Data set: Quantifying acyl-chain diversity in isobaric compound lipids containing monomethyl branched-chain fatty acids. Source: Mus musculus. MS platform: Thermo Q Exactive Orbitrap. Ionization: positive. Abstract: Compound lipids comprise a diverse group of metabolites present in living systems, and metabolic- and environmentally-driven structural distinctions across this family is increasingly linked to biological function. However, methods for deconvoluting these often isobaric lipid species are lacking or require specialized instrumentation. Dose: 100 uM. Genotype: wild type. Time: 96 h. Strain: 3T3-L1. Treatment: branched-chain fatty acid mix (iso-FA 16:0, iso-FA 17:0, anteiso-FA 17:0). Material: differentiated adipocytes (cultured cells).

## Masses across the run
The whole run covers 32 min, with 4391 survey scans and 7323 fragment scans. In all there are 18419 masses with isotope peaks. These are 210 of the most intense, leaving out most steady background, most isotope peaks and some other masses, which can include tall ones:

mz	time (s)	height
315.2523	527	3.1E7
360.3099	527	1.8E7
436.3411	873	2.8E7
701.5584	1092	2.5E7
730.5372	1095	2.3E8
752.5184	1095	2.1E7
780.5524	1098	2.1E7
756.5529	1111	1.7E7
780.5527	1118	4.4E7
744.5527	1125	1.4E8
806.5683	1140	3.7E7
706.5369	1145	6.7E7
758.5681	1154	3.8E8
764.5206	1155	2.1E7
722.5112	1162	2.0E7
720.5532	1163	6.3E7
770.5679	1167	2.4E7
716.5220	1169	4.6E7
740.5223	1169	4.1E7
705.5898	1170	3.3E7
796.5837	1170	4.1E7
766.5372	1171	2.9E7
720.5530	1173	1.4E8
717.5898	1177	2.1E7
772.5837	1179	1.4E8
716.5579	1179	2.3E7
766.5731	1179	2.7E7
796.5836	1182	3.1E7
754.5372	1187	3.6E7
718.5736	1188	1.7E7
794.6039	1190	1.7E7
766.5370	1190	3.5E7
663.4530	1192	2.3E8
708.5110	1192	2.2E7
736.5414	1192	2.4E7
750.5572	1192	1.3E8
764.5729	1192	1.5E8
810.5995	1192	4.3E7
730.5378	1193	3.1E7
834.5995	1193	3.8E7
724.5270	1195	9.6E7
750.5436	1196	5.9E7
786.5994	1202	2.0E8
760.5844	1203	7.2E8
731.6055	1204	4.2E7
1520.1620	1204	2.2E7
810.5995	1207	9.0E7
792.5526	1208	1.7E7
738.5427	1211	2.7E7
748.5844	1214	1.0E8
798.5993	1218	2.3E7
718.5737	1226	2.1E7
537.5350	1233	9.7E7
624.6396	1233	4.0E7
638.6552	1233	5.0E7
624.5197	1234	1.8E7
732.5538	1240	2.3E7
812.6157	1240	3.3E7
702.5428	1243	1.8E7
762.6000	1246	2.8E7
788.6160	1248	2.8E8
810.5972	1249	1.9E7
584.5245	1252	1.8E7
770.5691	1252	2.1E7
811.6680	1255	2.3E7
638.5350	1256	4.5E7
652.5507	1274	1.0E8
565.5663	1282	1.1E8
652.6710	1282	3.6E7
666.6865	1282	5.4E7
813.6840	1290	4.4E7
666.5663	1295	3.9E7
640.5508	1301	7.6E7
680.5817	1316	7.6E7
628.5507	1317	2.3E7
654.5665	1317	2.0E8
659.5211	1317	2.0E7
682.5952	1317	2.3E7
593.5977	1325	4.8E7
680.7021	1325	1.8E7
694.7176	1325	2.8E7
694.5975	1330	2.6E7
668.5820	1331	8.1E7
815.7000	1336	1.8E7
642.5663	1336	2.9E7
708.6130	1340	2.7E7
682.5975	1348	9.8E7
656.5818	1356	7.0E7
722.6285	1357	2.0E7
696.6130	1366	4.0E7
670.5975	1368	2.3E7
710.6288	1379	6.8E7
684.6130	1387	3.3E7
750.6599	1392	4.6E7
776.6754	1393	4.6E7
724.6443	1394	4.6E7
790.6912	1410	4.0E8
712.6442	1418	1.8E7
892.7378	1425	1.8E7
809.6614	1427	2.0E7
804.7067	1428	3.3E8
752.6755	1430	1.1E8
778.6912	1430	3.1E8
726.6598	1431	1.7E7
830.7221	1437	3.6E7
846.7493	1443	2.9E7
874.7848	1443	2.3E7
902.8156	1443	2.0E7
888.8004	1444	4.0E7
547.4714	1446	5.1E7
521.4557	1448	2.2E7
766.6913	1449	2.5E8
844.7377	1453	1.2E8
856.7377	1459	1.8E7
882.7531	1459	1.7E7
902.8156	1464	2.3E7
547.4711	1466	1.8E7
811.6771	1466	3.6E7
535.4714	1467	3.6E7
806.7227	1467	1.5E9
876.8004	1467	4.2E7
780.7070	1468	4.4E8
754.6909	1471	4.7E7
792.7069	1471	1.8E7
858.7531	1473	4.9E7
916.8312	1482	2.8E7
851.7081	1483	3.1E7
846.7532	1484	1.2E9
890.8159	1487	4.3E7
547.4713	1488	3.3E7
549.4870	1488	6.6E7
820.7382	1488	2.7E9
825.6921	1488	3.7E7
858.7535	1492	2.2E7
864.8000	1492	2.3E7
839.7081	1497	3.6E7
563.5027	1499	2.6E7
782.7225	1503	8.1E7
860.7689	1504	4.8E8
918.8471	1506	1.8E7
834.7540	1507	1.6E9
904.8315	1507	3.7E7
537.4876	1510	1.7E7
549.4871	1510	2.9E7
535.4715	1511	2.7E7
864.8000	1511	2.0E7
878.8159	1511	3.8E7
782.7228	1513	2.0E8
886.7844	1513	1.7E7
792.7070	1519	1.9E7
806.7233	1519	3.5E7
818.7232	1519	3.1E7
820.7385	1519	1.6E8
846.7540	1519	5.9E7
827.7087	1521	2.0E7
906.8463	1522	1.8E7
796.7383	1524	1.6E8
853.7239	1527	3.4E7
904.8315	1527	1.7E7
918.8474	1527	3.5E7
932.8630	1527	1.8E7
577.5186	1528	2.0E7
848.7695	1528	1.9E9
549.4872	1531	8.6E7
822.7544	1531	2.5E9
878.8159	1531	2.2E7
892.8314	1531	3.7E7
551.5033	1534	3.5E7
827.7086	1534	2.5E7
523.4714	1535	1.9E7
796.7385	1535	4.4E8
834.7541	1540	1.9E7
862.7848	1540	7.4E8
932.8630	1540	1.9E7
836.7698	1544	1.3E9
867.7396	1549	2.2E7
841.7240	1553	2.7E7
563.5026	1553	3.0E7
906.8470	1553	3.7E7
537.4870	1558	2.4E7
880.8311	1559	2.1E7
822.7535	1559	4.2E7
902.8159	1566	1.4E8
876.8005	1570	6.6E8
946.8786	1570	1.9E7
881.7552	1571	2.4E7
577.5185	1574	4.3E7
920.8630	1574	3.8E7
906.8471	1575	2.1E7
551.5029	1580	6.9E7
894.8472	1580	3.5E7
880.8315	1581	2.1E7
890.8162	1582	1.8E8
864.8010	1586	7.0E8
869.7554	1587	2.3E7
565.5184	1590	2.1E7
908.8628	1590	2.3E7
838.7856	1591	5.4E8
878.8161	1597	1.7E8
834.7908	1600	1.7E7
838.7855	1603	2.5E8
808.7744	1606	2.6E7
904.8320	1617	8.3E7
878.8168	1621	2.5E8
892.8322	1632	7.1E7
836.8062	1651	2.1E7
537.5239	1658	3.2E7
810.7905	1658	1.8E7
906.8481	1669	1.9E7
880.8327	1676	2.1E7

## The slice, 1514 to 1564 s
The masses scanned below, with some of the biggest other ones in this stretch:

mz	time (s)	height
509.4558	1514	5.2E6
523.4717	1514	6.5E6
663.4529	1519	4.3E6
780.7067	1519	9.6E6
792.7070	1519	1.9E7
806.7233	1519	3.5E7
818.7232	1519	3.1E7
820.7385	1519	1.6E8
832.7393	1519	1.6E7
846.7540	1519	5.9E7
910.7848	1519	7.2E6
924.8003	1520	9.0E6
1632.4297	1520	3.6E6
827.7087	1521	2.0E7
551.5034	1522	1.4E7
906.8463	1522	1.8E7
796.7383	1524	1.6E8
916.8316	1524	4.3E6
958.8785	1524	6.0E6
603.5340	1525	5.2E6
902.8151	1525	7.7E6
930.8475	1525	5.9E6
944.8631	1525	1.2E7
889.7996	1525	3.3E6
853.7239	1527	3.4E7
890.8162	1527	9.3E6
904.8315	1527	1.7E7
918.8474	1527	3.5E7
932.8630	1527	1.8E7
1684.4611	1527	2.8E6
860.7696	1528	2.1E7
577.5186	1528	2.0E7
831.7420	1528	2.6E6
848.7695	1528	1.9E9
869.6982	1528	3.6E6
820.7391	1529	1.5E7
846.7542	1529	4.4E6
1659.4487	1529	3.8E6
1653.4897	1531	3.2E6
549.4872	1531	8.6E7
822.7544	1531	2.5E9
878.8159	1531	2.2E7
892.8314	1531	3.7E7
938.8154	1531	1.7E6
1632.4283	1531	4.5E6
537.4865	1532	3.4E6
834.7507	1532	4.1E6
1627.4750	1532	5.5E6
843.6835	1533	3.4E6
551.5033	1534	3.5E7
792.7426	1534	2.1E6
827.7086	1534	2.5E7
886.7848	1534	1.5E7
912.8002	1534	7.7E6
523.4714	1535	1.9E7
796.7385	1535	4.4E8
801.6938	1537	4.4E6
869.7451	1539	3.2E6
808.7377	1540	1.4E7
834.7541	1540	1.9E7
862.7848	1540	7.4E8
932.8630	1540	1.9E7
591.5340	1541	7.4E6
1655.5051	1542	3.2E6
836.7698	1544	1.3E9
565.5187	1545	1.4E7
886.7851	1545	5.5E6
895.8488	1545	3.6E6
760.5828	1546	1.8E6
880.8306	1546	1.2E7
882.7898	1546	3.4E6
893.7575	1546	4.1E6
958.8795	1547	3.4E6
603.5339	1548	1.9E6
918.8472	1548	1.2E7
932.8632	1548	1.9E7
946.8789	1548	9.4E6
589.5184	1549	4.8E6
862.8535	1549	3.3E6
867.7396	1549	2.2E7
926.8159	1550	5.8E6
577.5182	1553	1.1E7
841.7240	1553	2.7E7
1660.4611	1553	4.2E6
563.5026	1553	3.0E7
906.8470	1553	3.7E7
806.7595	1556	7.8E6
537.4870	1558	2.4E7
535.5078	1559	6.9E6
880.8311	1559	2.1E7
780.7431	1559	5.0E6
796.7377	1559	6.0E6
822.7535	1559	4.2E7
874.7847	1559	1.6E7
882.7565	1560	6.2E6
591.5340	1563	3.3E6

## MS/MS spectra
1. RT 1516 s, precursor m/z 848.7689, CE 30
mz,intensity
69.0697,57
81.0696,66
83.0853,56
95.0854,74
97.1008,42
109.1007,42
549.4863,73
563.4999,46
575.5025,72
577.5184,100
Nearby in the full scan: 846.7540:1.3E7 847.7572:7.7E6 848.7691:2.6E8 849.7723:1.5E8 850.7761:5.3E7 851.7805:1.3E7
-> Lipid: TG 50:2 (C53H98O6, [M+NH4]+).
Peaks:
69.0697 C5H9+
81.0696 C6H9+
83.0853 C6H11+
95.0854 C7H11+
97.1008 C7H13+
109.1007 C8H13+
549.4863 C35H65O4+
563.4999 C36H67O4+
575.5025 C37H67O4+
577.5184 C37H69O4+

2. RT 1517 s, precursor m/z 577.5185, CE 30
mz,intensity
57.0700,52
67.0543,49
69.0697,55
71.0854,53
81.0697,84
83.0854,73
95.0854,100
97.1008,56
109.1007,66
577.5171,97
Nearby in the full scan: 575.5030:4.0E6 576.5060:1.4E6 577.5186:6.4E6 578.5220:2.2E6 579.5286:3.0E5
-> Appears at about the same time as scan 1, which has this ion among its fragments, so it may be a piece formed before the scan. Going by this scan only: Ion formula C37H69O4+; adduct and structure open. (p = 1.00).
Peaks:
57.0700 C4H9+
67.0543 C5H7+
69.0697 C5H9+
71.0854 C5H11+
81.0697 C6H9+
83.0854 C6H11+
95.0854 C7H11+
97.1008 C7H13+
109.1007 C8H13+
577.5171 precursor

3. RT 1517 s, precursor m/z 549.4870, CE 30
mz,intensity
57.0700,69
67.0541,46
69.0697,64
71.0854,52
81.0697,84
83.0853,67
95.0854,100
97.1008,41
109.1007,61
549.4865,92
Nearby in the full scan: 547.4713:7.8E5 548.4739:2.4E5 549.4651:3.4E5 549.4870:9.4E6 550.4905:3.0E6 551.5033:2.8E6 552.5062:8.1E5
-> Ion formula C35H65O4+; adduct and structure open. (p = 1.00).
Peaks:
57.0700 C4H9+
67.0541 C5H7+
69.0697 C5H9+
71.0854 C5H11+
81.0697 C6H9+
83.0853 C6H11+
95.0854 C7H11+
97.1008 C7H13+
109.1007 C8H13+
549.4865 precursor

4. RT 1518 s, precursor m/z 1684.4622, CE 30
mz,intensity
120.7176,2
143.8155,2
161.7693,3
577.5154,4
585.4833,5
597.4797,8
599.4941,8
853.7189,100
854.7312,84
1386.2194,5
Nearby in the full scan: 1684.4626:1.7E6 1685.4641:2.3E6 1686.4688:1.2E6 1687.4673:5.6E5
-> Appears at about the same time as scan 1, and the two masses fit one molecule, C53H98O6, as [M+NH4]+ there and [2M+Na]+ here. That would make the ion C106H196NaO12+.

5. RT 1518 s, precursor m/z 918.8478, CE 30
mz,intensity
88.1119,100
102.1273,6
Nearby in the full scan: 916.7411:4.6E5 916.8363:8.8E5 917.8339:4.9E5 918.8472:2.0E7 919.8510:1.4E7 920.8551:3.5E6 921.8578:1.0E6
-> Best ion formula, uncertain: C58H112NO6+. (p = 0.83)

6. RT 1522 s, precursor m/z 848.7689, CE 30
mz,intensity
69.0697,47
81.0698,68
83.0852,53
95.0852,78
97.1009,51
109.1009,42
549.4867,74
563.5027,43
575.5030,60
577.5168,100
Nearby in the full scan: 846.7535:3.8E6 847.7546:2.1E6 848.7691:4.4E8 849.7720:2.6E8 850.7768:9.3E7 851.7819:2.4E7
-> Lipid: TG 50:2 (C53H98O6, [M+NH4]+).
Peaks:
69.0697 C5H9+
81.0698 C6H9+
83.0852 C6H11+
95.0852 C7H11+
97.1009 C7H13+
109.1009 C8H13+
549.4867 C35H65O4+
563.5027 C36H67O4+
575.5030 C37H67O4+
577.5168 C37H69O4+

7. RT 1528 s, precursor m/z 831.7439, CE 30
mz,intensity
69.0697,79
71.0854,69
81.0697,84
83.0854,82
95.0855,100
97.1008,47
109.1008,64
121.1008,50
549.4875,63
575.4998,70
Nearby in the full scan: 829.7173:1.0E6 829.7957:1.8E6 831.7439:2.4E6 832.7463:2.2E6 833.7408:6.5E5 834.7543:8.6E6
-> This mass peaks at the same time as that of scan 1, and together they fit one molecule, C53H98O6, as [M+NH4]+ there and [M+H]+ here. So this ion is probably C53H99O6+.
Peaks:
69.0697 C5H9+
71.0854 C5H11+
81.0697 C6H9+
83.0854 C6H11+
95.0855 C7H11+
97.1008 C7H13+
109.1008 C8H13+
121.1008 C9H13+
549.4875 C35H65O4+
575.4998 C37H67O4+

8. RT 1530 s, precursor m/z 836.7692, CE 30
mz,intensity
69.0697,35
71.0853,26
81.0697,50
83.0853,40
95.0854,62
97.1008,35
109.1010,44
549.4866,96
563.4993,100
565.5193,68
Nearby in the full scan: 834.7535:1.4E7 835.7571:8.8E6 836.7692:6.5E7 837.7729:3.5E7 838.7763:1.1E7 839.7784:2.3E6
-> Level 3: TG 49:1 | C52H98O6 | [M+NH4]+. Only the total of carbons and double bonds is known.
Peaks:
69.0697 C5H9+
71.0853 C5H11+
81.0697 C6H9+
83.0853 C6H11+
95.0854 C7H11+
97.1008 C7H13+
109.1010 C8H13+
549.4866 C35H65O4+
565.5193 C36H69O4+

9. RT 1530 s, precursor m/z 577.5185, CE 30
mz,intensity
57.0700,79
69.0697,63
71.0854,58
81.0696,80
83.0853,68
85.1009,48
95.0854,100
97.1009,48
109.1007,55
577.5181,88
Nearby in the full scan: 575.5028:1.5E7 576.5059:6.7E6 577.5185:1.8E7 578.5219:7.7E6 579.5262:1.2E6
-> This mass peaks at the same time as that of scan 1, whose fragments include this mass, so it may be a piece formed before the scan. Without that clue: Ion formula C37H69O4+; adduct and structure open. (p = 1.00). Likely class: Glycerolipids.
Peaks:
57.0700 C4H9+
69.0697 C5H9+
71.0854 C5H11+
81.0696 C6H9+
83.0853 C6H11+
85.1009 C6H13+
95.0854 C7H11+
97.1009 C7H13+
109.1007 C8H13+
577.5181 precursor

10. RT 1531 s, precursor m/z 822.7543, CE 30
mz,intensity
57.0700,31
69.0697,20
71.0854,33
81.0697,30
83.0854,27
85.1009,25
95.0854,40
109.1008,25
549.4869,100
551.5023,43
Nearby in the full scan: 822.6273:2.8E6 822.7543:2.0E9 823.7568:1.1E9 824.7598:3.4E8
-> [M+NH4]+ of TG 48:1, C51H96O6 (rule-based lipid annotation). Only the total of carbons and double bonds is known.
Peaks:
57.0700 C4H9+
69.0697 C5H9+
71.0854 C5H11+
81.0697 C6H9+
83.0854 C6H11+
85.1009 C6H13+
95.0854 C7H11+
109.1008 C8H13+
549.4869 C35H65O4+
551.5023 C35H67O4+

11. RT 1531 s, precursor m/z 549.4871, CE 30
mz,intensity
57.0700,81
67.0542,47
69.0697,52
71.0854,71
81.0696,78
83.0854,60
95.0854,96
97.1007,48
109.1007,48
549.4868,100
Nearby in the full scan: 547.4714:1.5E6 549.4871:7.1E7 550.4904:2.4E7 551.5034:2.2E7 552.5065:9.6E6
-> Comes out with scan 10, which has this ion among its fragments, so it may be a piece broken off in the ion source. From this scan alone: Ion formula C35H65O4+; adduct and structure open. (p = 1.00).
Peaks:
57.0700 C4H9+
67.0542 C5H7+
69.0697 C5H9+
71.0854 C5H11+
81.0696 C6H9+
83.0854 C6H11+
95.0854 C7H11+
97.1007 C7H13+
109.1007 C8H13+
549.4868 precursor

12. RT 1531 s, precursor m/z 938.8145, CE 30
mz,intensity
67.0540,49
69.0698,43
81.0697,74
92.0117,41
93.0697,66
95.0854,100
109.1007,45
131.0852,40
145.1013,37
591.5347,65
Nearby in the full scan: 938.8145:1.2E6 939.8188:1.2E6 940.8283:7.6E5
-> Best ion formula, uncertain: C60H108NO6+.
Peaks:
67.0540 C5H7+
69.0698 C5H9+
81.0697 C6H9+
93.0697 C7H9+
95.0854 C7H11+
109.1007 C8H13+
131.0852 C10H11+
145.1013 C11H13+
591.5347 C38H71O4+

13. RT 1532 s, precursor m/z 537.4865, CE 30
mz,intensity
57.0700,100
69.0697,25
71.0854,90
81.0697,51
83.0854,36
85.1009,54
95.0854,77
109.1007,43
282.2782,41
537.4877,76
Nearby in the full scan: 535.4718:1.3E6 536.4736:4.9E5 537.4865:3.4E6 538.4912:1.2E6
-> Best ion formula, uncertain: C34H65O4+.
Peaks:
57.0700 C4H9+
69.0697 C5H9+
71.0854 C5H11+
81.0697 C6H9+
83.0854 C6H11+
85.1009 C6H13+
95.0854 C7H11+
109.1007 C8H13+
537.4877 precursor

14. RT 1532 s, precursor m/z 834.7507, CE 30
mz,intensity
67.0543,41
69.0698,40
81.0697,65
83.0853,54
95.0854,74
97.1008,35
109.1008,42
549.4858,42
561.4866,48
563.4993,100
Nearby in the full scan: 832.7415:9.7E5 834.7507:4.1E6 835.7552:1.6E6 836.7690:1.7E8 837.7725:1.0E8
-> Level 3: TG 49:2 | C52H96O6 | [M+NH4]+.
Peaks:
67.0543 C5H7+
69.0698 C5H9+
81.0697 C6H9+
83.0853 C6H11+
95.0854 C7H11+
97.1008 C7H13+
109.1008 C8H13+
549.4858 C35H65O4+
561.4866 C36H65O4+

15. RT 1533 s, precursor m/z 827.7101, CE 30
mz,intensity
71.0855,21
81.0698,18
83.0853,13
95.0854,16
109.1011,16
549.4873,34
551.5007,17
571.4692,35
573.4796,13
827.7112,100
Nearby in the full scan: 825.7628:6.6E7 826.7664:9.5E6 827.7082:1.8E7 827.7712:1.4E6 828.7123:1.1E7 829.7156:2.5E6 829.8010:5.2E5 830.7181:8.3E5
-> Likely formula C51H96O6 ([M+Na]+, ion C51H96NaO6+). (p = 0.92).
Peaks:
71.0855 C5H11+
81.0698 C6H9+
83.0853 C6H11+
95.0854 C7H11+
109.1011 C8H13+
549.4873 C35H65O4+
571.4692 C35H64NaO4+
827.7112 precursor

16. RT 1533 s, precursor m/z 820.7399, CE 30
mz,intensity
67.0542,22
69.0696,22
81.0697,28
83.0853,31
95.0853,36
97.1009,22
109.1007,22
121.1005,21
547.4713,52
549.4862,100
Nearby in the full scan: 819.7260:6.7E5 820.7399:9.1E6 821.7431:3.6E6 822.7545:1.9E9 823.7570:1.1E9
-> Level 3: TG 48:2 | C51H94O6 | [M+NH4]+.
Peaks:
67.0542 C5H7+
69.0696 C5H9+
81.0697 C6H9+
83.0853 C6H11+
95.0853 C7H11+
97.1009 C7H13+
109.1007 C8H13+
121.1005 C9H13+
547.4713 C35H63O4+
549.4862 C35H65O4+

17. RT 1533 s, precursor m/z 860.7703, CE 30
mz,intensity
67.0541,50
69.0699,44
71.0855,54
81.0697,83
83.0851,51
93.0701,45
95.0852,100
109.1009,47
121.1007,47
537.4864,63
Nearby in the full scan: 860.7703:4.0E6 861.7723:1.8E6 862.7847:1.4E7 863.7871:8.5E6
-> triacylglycerol; TG 51:3; C54H98O6; [M+NH4]+. Sum composition; the individual chains are not resolved.
Peaks:
67.0541 C5H7+
69.0699 C5H9+
71.0855 C5H11+
81.0697 C6H9+
83.0851 C6H11+
93.0701 C7H9+
95.0852 C7H11+
109.1009 C8H13+
121.1007 C9H13+
537.4864 C34H65O4+

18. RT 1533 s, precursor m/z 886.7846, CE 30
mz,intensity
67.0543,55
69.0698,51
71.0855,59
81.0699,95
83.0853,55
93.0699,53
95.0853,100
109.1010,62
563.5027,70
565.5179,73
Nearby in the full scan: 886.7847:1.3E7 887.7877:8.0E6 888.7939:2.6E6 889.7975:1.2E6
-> Best ion formula, uncertain: C56H104NO6+.
Peaks:
67.0543 C5H7+
69.0698 C5H9+
71.0855 C5H11+
81.0699 C6H9+
83.0853 C6H11+
93.0699 C7H9+
95.0853 C7H11+
109.1010 C8H13+
563.5027 C36H67O4+
565.5179 C36H69O4+

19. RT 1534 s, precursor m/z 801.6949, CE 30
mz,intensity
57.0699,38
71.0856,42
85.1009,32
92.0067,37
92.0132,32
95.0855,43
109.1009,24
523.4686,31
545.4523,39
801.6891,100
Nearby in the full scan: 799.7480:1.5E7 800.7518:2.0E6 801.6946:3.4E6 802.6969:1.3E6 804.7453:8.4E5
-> Best ion formula, uncertain: C49H94NaO6+.
Peaks:
57.0699 C4H9+
71.0856 C5H11+
85.1009 C6H13+
95.0855 C7H11+
109.1009 C8H13+
523.4686 C31H64NaO4+
545.4523 C33H62NaO4+
801.6891 precursor

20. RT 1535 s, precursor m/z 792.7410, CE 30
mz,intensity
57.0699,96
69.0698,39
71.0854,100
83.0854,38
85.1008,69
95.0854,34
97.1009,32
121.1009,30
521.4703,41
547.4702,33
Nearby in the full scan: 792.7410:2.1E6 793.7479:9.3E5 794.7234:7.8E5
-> Likely formula C50H94O5 ([M+NH4]+, ion C50H98NO5+). (p = 0.98).
Peaks:
57.0699 C4H9+
69.0698 C5H9+
71.0854 C5H11+
83.0854 C6H11+
85.1008 C6H13+
95.0854 C7H11+
97.1009 C7H13+
121.1009 C9H13+

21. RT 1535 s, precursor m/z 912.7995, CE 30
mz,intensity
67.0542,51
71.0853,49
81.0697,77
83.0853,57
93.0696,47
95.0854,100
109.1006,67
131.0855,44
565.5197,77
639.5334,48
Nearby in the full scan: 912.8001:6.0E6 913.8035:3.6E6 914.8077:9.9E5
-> Ion formula C58H106NO6+; adduct and structure open. (p = 0.99).
Peaks:
67.0542 C5H7+
71.0853 C5H11+
81.0697 C6H9+
83.0853 C6H11+
93.0696 C7H9+
95.0854 C7H11+
109.1006 C8H13+
131.0855 C10H11+
565.5197 C39H67NO+•
639.5334 C42H71O4+

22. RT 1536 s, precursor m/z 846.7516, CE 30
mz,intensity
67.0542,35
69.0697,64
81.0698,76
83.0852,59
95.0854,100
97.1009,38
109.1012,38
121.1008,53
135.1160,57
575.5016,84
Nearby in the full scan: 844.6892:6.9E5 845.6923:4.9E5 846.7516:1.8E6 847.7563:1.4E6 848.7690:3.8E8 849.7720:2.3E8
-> [M+NH4]+ of TG 50:3, C53H96O6 (rule-based lipid annotation).
Peaks:
67.0542 C5H7+
69.0697 C5H9+
81.0698 C6H9+
83.0852 C6H11+
95.0854 C7H11+
97.1009 C7H13+
109.1012 C8H13+
121.1008 C9H13+
135.1160 C10H15+
575.5016 C37H67O4+

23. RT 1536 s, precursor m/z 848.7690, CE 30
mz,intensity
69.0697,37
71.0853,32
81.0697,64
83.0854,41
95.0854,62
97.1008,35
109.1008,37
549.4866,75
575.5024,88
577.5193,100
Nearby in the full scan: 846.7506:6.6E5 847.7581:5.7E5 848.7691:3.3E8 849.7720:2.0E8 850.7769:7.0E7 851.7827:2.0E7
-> Level 3: TG 50:2 | C53H98O6 | [M+NH4]+.
Peaks:
69.0697 C5H9+
71.0853 C5H11+
81.0697 C6H9+
83.0854 C6H11+
95.0854 C7H11+
97.1008 C7H13+
109.1008 C8H13+
549.4866 C35H65O4+
575.5024 C37H67O4+
577.5193 C37H69O4+

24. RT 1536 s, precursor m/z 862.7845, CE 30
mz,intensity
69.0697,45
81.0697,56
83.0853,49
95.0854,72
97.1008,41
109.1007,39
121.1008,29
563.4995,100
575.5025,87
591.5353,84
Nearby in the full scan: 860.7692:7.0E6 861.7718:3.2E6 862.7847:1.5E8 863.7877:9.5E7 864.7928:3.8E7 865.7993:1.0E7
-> triacylglycerol; TG 51:2; C54H100O6; [M+NH4]+.
Peaks:
69.0697 C5H9+
81.0697 C6H9+
83.0853 C6H11+
95.0854 C7H11+
97.1008 C7H13+
109.1007 C8H13+
121.1008 C9H13+
575.5025 C37H67O4+
591.5353 C38H71O4+

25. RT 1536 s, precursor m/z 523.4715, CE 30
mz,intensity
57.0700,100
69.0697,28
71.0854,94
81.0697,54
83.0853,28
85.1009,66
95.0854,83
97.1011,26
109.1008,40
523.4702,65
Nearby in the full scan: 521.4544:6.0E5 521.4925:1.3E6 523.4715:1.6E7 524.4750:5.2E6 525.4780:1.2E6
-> Ion formula C33H63O4+; adduct and structure open. (p = 1.00).
Peaks:
57.0700 C4H9+
69.0697 C5H9+
71.0854 C5H11+
81.0697 C6H9+
83.0853 C6H11+
85.1009 C6H13+
95.0854 C7H11+
97.1011 C7H13+
109.1008 C8H13+
523.4702 precursor

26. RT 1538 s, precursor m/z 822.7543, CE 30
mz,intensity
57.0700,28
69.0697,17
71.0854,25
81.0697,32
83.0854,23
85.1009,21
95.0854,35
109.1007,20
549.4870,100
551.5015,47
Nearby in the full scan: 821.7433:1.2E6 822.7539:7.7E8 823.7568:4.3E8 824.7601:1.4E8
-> Elutes with scan 15, and the two masses fit one molecule, C51H96O6, as [M+Na]+ there and [M+NH4]+ here. Level 3: TG 48:1 | C51H96O6 | [M+NH4]+.
Peaks:
57.0700 C4H9+
69.0697 C5H9+
71.0854 C5H11+
81.0697 C6H9+
83.0854 C6H11+
85.1009 C6H13+
95.0854 C7H11+
109.1007 C8H13+
549.4870 C35H65O4+
551.5015 C35H67O4+

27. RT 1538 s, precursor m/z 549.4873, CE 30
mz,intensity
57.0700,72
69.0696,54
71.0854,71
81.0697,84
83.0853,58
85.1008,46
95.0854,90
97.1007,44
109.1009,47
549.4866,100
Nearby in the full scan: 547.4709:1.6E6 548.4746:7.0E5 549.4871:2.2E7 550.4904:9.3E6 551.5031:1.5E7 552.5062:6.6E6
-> Elutes with scan 10, which has this ion among its fragments, so it may be a piece formed before the scan. Without that clue: Ion formula C35H65O4+; adduct and structure open. (p = 1.00).
Peaks:
57.0700 C4H9+
69.0696 C5H9+
71.0854 C5H11+
81.0697 C6H9+
83.0853 C6H11+
85.1008 C6H13+
95.0854 C7H11+
97.1007 C7H13+
109.1009 C8H13+
549.4866 precursor

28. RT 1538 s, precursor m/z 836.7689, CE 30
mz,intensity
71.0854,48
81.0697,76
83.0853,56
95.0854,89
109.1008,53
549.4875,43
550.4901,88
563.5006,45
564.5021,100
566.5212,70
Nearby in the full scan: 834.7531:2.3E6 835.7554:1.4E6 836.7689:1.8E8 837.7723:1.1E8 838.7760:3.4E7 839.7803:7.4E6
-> [M+NH4]+ of TG 49:1, C52H98O6 (rule-based lipid annotation).
Peaks:
71.0854 C5H11+
81.0697 C6H9+
83.0853 C6H11+
95.0854 C7H11+
109.1008 C8H13+
549.4875 C35H65O4+
563.5006 C36H67O4+

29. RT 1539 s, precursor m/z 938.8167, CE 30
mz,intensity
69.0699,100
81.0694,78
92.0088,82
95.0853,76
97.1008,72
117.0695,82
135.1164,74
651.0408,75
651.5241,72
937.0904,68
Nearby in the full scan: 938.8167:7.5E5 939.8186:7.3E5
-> Likely formula C60H104O6 ([M+NH4]+, ion C60H108NO6+). (p = 1.00).
Peaks:
69.0699 C5H9+
81.0694 C6H9+
95.0853 C7H11+
97.1008 C7H13+
117.0695 C9H9+
135.1164 C10H15+

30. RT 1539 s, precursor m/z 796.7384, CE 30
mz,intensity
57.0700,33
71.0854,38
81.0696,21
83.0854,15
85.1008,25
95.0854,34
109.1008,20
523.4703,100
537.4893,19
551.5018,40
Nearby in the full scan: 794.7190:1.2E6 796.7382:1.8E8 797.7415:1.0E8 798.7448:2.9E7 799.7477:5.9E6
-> [M+NH4]+ of TG 46:0, C49H94O6 (rule-based lipid annotation).
Peaks:
57.0700 C4H9+
71.0854 C5H11+
81.0696 C6H9+
83.0854 C6H11+
85.1008 C6H13+
95.0854 C7H11+
109.1008 C8H13+
523.4703 C33H63O4+
551.5018 C35H67O4+

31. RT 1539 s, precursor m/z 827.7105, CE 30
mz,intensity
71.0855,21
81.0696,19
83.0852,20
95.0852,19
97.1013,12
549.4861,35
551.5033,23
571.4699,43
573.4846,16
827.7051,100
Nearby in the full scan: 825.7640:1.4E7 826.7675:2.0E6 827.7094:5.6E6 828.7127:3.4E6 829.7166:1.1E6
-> Likely formula C51H96O6 ([M+Na]+, ion C51H96NaO6+). (p = 0.92).
Peaks:
71.0855 C5H11+
81.0696 C6H9+
83.0852 C6H11+
95.0852 C7H11+
97.1013 C7H13+
549.4861 C35H65O4+
551.5033 C35H67O4+
571.4699 C35H64NaO4+
827.7051 precursor

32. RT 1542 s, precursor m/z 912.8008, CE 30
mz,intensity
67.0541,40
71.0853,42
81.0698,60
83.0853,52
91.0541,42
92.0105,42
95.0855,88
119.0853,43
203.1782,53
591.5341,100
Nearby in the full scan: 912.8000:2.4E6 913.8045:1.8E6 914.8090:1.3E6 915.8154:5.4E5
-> Likely formula C58H102O6 ([M+NH4]+, ion C58H106NO6+). (p = 0.98).
Peaks:
67.0541 C5H7+
71.0853 C5H11+
81.0698 C6H9+
83.0853 C6H11+
91.0541 C7H7+
95.0855 C7H11+
119.0853 C9H11+
203.1782 C15H23+
591.5341 C38H71O4+

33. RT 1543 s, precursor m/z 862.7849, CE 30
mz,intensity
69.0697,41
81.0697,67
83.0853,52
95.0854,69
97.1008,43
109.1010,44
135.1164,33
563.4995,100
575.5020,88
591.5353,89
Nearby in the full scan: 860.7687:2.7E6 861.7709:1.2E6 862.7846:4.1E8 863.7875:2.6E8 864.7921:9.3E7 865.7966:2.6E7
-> Lipid: TG 51:2 (C54H100O6, [M+NH4]+).
Peaks:
69.0697 C5H9+
81.0697 C6H9+
83.0853 C6H11+
95.0854 C7H11+
97.1008 C7H13+
109.1010 C8H13+
135.1164 C10H15+
575.5020 C37H67O4+
591.5353 C38H71O4+

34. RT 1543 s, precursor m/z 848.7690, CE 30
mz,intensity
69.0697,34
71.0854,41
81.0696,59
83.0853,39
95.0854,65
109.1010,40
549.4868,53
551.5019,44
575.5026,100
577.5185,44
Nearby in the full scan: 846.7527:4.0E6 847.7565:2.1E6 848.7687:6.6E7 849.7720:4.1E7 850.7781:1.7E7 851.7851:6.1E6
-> Level 3: TG 50:2 | C53H98O6 | [M+NH4]+.
Peaks:
69.0697 C5H9+
71.0854 C5H11+
81.0696 C6H9+
83.0853 C6H11+
95.0854 C7H11+
109.1010 C8H13+
549.4868 C35H65O4+
551.5019 C35H67O4+
575.5026 C37H67O4+
577.5185 C37H69O4+

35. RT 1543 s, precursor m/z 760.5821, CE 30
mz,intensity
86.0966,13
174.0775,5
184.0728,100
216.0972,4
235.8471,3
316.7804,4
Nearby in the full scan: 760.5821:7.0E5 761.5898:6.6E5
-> [M+H]+ of PC 34:1, C42H82NO8P (rule-based lipid annotation). Sum composition; the individual chains are not resolved.
Peaks:
86.0966 C5H12N+
184.0728 C5H15NO4P+

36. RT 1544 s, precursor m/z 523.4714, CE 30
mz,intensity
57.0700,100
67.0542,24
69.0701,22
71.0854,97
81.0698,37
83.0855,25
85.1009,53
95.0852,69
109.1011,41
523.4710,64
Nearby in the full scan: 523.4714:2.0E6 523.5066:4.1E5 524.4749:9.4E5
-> Appears at about the same time as scan 30, which has this ion among its fragments, so it may be a piece broken off in the ion source. From this scan alone: Ion formula C33H63O4+; adduct and structure open. (p = 1.00).
Peaks:
57.0700 C4H9+
67.0542 C5H7+
69.0701 C5H9+
71.0854 C5H11+
81.0698 C6H9+
83.0855 C6H11+
85.1009 C6H13+
95.0852 C7H11+
109.1011 C8H13+
523.4710 precursor

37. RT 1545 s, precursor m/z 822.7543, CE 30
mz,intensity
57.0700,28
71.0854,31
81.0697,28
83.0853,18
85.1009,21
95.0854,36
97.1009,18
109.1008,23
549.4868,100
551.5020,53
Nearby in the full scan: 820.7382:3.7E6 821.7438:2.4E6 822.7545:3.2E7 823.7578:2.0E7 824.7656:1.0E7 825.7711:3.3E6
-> Elutes with scan 15, and the two masses fit one molecule, C51H96O6, as [M+Na]+ there and [M+NH4]+ here. [M+NH4]+ of TG 48:1, C51H96O6 (rule-based lipid annotation).
Peaks:
57.0700 C4H9+
71.0854 C5H11+
81.0697 C6H9+
83.0853 C6H11+
85.1009 C6H13+
95.0854 C7H11+
97.1009 C7H13+
109.1008 C8H13+
549.4868 C35H65O4+
551.5020 C35H67O4+

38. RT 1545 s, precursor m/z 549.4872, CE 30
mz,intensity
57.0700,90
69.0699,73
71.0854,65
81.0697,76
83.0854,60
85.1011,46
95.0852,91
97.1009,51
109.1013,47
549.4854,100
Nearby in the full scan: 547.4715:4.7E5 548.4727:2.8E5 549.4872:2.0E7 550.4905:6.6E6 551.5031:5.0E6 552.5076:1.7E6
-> This mass peaks at the same time as that of scan 10, which has this ion among its fragments, so it may be a piece broken off in the ion source. Without that clue: Ion formula C35H65O4+; adduct and structure open. (p = 1.00).
Peaks:
57.0700 C4H9+
69.0699 C5H9+
71.0854 C5H11+
81.0697 C6H9+
83.0854 C6H11+
85.1011 C6H13+
95.0852 C7H11+
97.1009 C7H13+
109.1013 C8H13+
549.4854 precursor

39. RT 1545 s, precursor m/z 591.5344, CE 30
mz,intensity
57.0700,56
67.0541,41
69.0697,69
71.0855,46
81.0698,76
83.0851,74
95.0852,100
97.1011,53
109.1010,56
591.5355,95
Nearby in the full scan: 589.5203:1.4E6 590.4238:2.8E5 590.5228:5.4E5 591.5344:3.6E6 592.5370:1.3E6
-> Appears at about the same time as scan 24, which has this ion among its fragments, so it may be a piece formed before the scan. Going by this scan only: Ion formula C38H71O4+; adduct and structure open. (p = 1.00). Likely class: Glycerolipids.
Peaks:
57.0700 C4H9+
67.0541 C5H7+
69.0697 C5H9+
71.0855 C5H11+
81.0698 C6H9+
83.0851 C6H11+
95.0852 C7H11+
97.1011 C7H13+
109.1010 C8H13+
591.5355 precursor

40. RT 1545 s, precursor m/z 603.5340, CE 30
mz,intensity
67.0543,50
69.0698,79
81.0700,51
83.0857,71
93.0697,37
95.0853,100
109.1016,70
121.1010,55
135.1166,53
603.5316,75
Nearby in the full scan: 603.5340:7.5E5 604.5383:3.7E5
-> Ion formula C39H71O4+; adduct and structure open. (p = 0.91).
Peaks:
67.0543 C5H7+
69.0698 C5H9+
81.0700 C6H9+
83.0857 C6H11+
93.0697 C7H9+
95.0853 C7H11+
109.1016 C8H13+
121.1010 C9H13+
135.1166 C10H15+
603.5316 precursor

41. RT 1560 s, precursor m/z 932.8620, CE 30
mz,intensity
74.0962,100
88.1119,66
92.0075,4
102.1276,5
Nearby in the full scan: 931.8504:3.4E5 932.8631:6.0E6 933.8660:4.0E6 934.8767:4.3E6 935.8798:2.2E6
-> Best ion formula, uncertain: C59H114NO6+. (p = 0.75)

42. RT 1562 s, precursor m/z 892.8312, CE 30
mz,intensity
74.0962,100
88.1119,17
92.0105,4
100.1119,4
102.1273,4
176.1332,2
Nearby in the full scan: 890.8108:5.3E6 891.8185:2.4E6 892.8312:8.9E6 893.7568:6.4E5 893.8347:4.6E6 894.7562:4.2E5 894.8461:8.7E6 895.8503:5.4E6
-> Best ion formula, uncertain: C56H110NO6+. (p = 0.84)

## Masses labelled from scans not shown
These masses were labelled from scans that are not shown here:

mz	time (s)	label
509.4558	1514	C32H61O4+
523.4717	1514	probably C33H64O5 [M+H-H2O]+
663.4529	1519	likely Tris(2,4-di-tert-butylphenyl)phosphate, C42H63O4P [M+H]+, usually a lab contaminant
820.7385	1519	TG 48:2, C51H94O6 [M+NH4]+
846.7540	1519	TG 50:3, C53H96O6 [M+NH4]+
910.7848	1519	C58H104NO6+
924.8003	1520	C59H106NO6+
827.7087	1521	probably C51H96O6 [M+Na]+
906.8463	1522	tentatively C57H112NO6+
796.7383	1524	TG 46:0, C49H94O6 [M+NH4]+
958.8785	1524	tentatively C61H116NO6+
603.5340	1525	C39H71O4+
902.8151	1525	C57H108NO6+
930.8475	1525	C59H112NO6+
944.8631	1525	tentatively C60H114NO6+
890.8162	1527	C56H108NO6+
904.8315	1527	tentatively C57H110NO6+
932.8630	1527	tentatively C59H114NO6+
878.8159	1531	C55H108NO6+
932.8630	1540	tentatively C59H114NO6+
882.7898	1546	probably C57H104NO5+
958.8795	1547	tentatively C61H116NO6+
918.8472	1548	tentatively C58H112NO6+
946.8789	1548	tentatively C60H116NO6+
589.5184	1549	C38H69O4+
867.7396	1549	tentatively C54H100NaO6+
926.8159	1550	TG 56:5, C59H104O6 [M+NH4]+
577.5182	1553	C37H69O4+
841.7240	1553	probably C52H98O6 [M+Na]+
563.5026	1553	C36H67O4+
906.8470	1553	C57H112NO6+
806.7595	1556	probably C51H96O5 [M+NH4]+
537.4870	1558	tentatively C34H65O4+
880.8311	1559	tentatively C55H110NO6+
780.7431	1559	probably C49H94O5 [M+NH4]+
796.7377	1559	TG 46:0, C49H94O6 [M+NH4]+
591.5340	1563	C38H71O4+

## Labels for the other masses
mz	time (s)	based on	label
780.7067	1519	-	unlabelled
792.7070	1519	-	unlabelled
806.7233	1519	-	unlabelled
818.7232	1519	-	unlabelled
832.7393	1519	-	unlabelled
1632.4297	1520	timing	probably [2M+Na]+ of the molecule that gives 827.7087 (C51H96O6)
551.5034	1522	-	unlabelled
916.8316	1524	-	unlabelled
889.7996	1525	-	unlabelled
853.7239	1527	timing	probably [M+Na]+ of the molecule that gives 848.7695 (TG 50:2)
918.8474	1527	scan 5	tentatively C58H112NO6+
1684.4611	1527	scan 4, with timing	probably [2M+Na]+ of the molecule that gives 848.7695 (TG 50:2)
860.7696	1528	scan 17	TG 51:3, C54H98O6 [M+NH4]+
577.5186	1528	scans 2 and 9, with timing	C37H69O4+, probably an in-source fragment of the molecule that gives 848.7695 (TG 50:2)
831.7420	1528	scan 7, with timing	probably [M+H]+ of the molecule that gives 848.7695 (TG 50:2)
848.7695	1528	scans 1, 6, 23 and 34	TG 50:2, C53H98O6 [M+NH4]+
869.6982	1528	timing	probably [M+K]+ of the molecule that gives 848.7695 (TG 50:2)
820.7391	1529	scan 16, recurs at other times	TG 48:2, C51H94O6 [M+NH4]+ (perhaps background, or a peak's tail)
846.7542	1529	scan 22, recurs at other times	TG 50:3, C53H96O6 [M+NH4]+ (perhaps background, or a peak's tail)
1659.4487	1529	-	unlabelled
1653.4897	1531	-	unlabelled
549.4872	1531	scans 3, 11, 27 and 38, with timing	C35H65O4+, probably an in-source fragment of the molecule that gives 822.7544 (TG 48:1)
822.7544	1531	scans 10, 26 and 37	TG 48:1, C51H96O6 [M+NH4]+
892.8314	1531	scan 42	tentatively C56H110NO6+
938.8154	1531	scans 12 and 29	probably C60H104O6 [M+NH4]+
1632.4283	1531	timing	probably [2M+Na]+ of the molecule that gives 822.7544 (TG 48:1)
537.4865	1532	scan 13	tentatively C34H65O4+
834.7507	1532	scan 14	TG 49:2, C52H96O6 [M+NH4]+
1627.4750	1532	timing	probably [2M+NH4]+ of the molecule that gives 822.7544 (TG 48:1)
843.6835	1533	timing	probably [M+K]+ of the molecule that gives 822.7544 (TG 48:1)
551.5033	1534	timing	probably an in-source fragment of the molecule that gives 796.7385 (TG 46:0)
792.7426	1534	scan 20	probably C50H94O5 [M+NH4]+
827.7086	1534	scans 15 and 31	probably C51H96O6 [M+Na]+
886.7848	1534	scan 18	tentatively C56H104NO6+
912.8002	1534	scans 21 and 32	probably C58H102O6 [M+NH4]+
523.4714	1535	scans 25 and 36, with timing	C33H63O4+, probably an in-source fragment of the molecule that gives 796.7385 (TG 46:0)
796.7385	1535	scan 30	TG 46:0, C49H94O6 [M+NH4]+
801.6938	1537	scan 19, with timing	probably [M+Na]+ of the molecule that gives 796.7385 (TG 46:0)
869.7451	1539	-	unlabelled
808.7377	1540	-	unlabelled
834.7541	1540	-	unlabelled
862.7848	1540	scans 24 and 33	TG 51:2, C54H100O6 [M+NH4]+
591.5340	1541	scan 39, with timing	C38H71O4+, probably an in-source fragment of the molecule that gives 862.7848 (TG 51:2)
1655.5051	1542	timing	probably [2M+NH4]+ of the molecule that gives 836.7698 (TG 49:1)
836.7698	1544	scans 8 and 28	TG 49:1, C52H98O6 [M+NH4]+
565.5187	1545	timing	probably an in-source fragment of the molecule that gives 836.7698 (TG 49:1)
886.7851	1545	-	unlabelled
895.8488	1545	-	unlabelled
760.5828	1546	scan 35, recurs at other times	PC 34:1, C42H82NO8P [M+H]+ (perhaps background, or a peak's tail)
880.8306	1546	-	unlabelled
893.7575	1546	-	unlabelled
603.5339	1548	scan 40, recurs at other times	C39H71O4+ (perhaps background, or a peak's tail)
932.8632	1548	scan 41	tentatively C59H114NO6+
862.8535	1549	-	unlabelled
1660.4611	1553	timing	probably [2M+Na]+ of the molecule that gives 841.7240 (C52H98O6)
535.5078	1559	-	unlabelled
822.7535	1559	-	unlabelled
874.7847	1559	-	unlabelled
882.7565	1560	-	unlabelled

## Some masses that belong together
- At 1521 s, 2 masses probably come from one molecule, C51H96O6: 827.7087 [M+Na]+ and 1632.4297 [2M+Na]+.
- At 1528 s, 6 masses probably come from one molecule, TG 50:2 (C53H98O6): 848.7695 [M+NH4]+, 831.7420 [M+H]+, 853.7239 [M+Na]+, 869.6982 [M+K]+, 1684.4611 [2M+Na]+ and 577.5186 fragment.
- At 1531 s, 5 masses probably come from one molecule, TG 48:1 (C51H96O6): 822.7544 [M+NH4]+, 843.6835 [M+K]+, 1632.4283 [2M+Na]+, 1627.4750 [2M+NH4]+ and 549.4872 fragment.
- At 1535 s, 4 masses probably come from one molecule, TG 46:0 (C49H94O6): 796.7385 [M+NH4]+, 801.6938 [M+Na]+, 523.4714 fragment and 551.5033 fragment.
- At 1540 s, 2 masses probably come from one molecule, TG 51:2 (C54H100O6): 862.7848 [M+NH4]+ and 591.5340 fragment.
- At 1544 s, 3 masses probably come from one molecule, TG 49:1 (C52H98O6): 836.7698 [M+NH4]+, 1655.5051 [2M+NH4]+ and 565.5187 fragment.
- At 1553 s, 2 masses probably come from one molecule, C52H98O6: 841.7240 [M+Na]+ and 1660.4611 [2M+Na]+.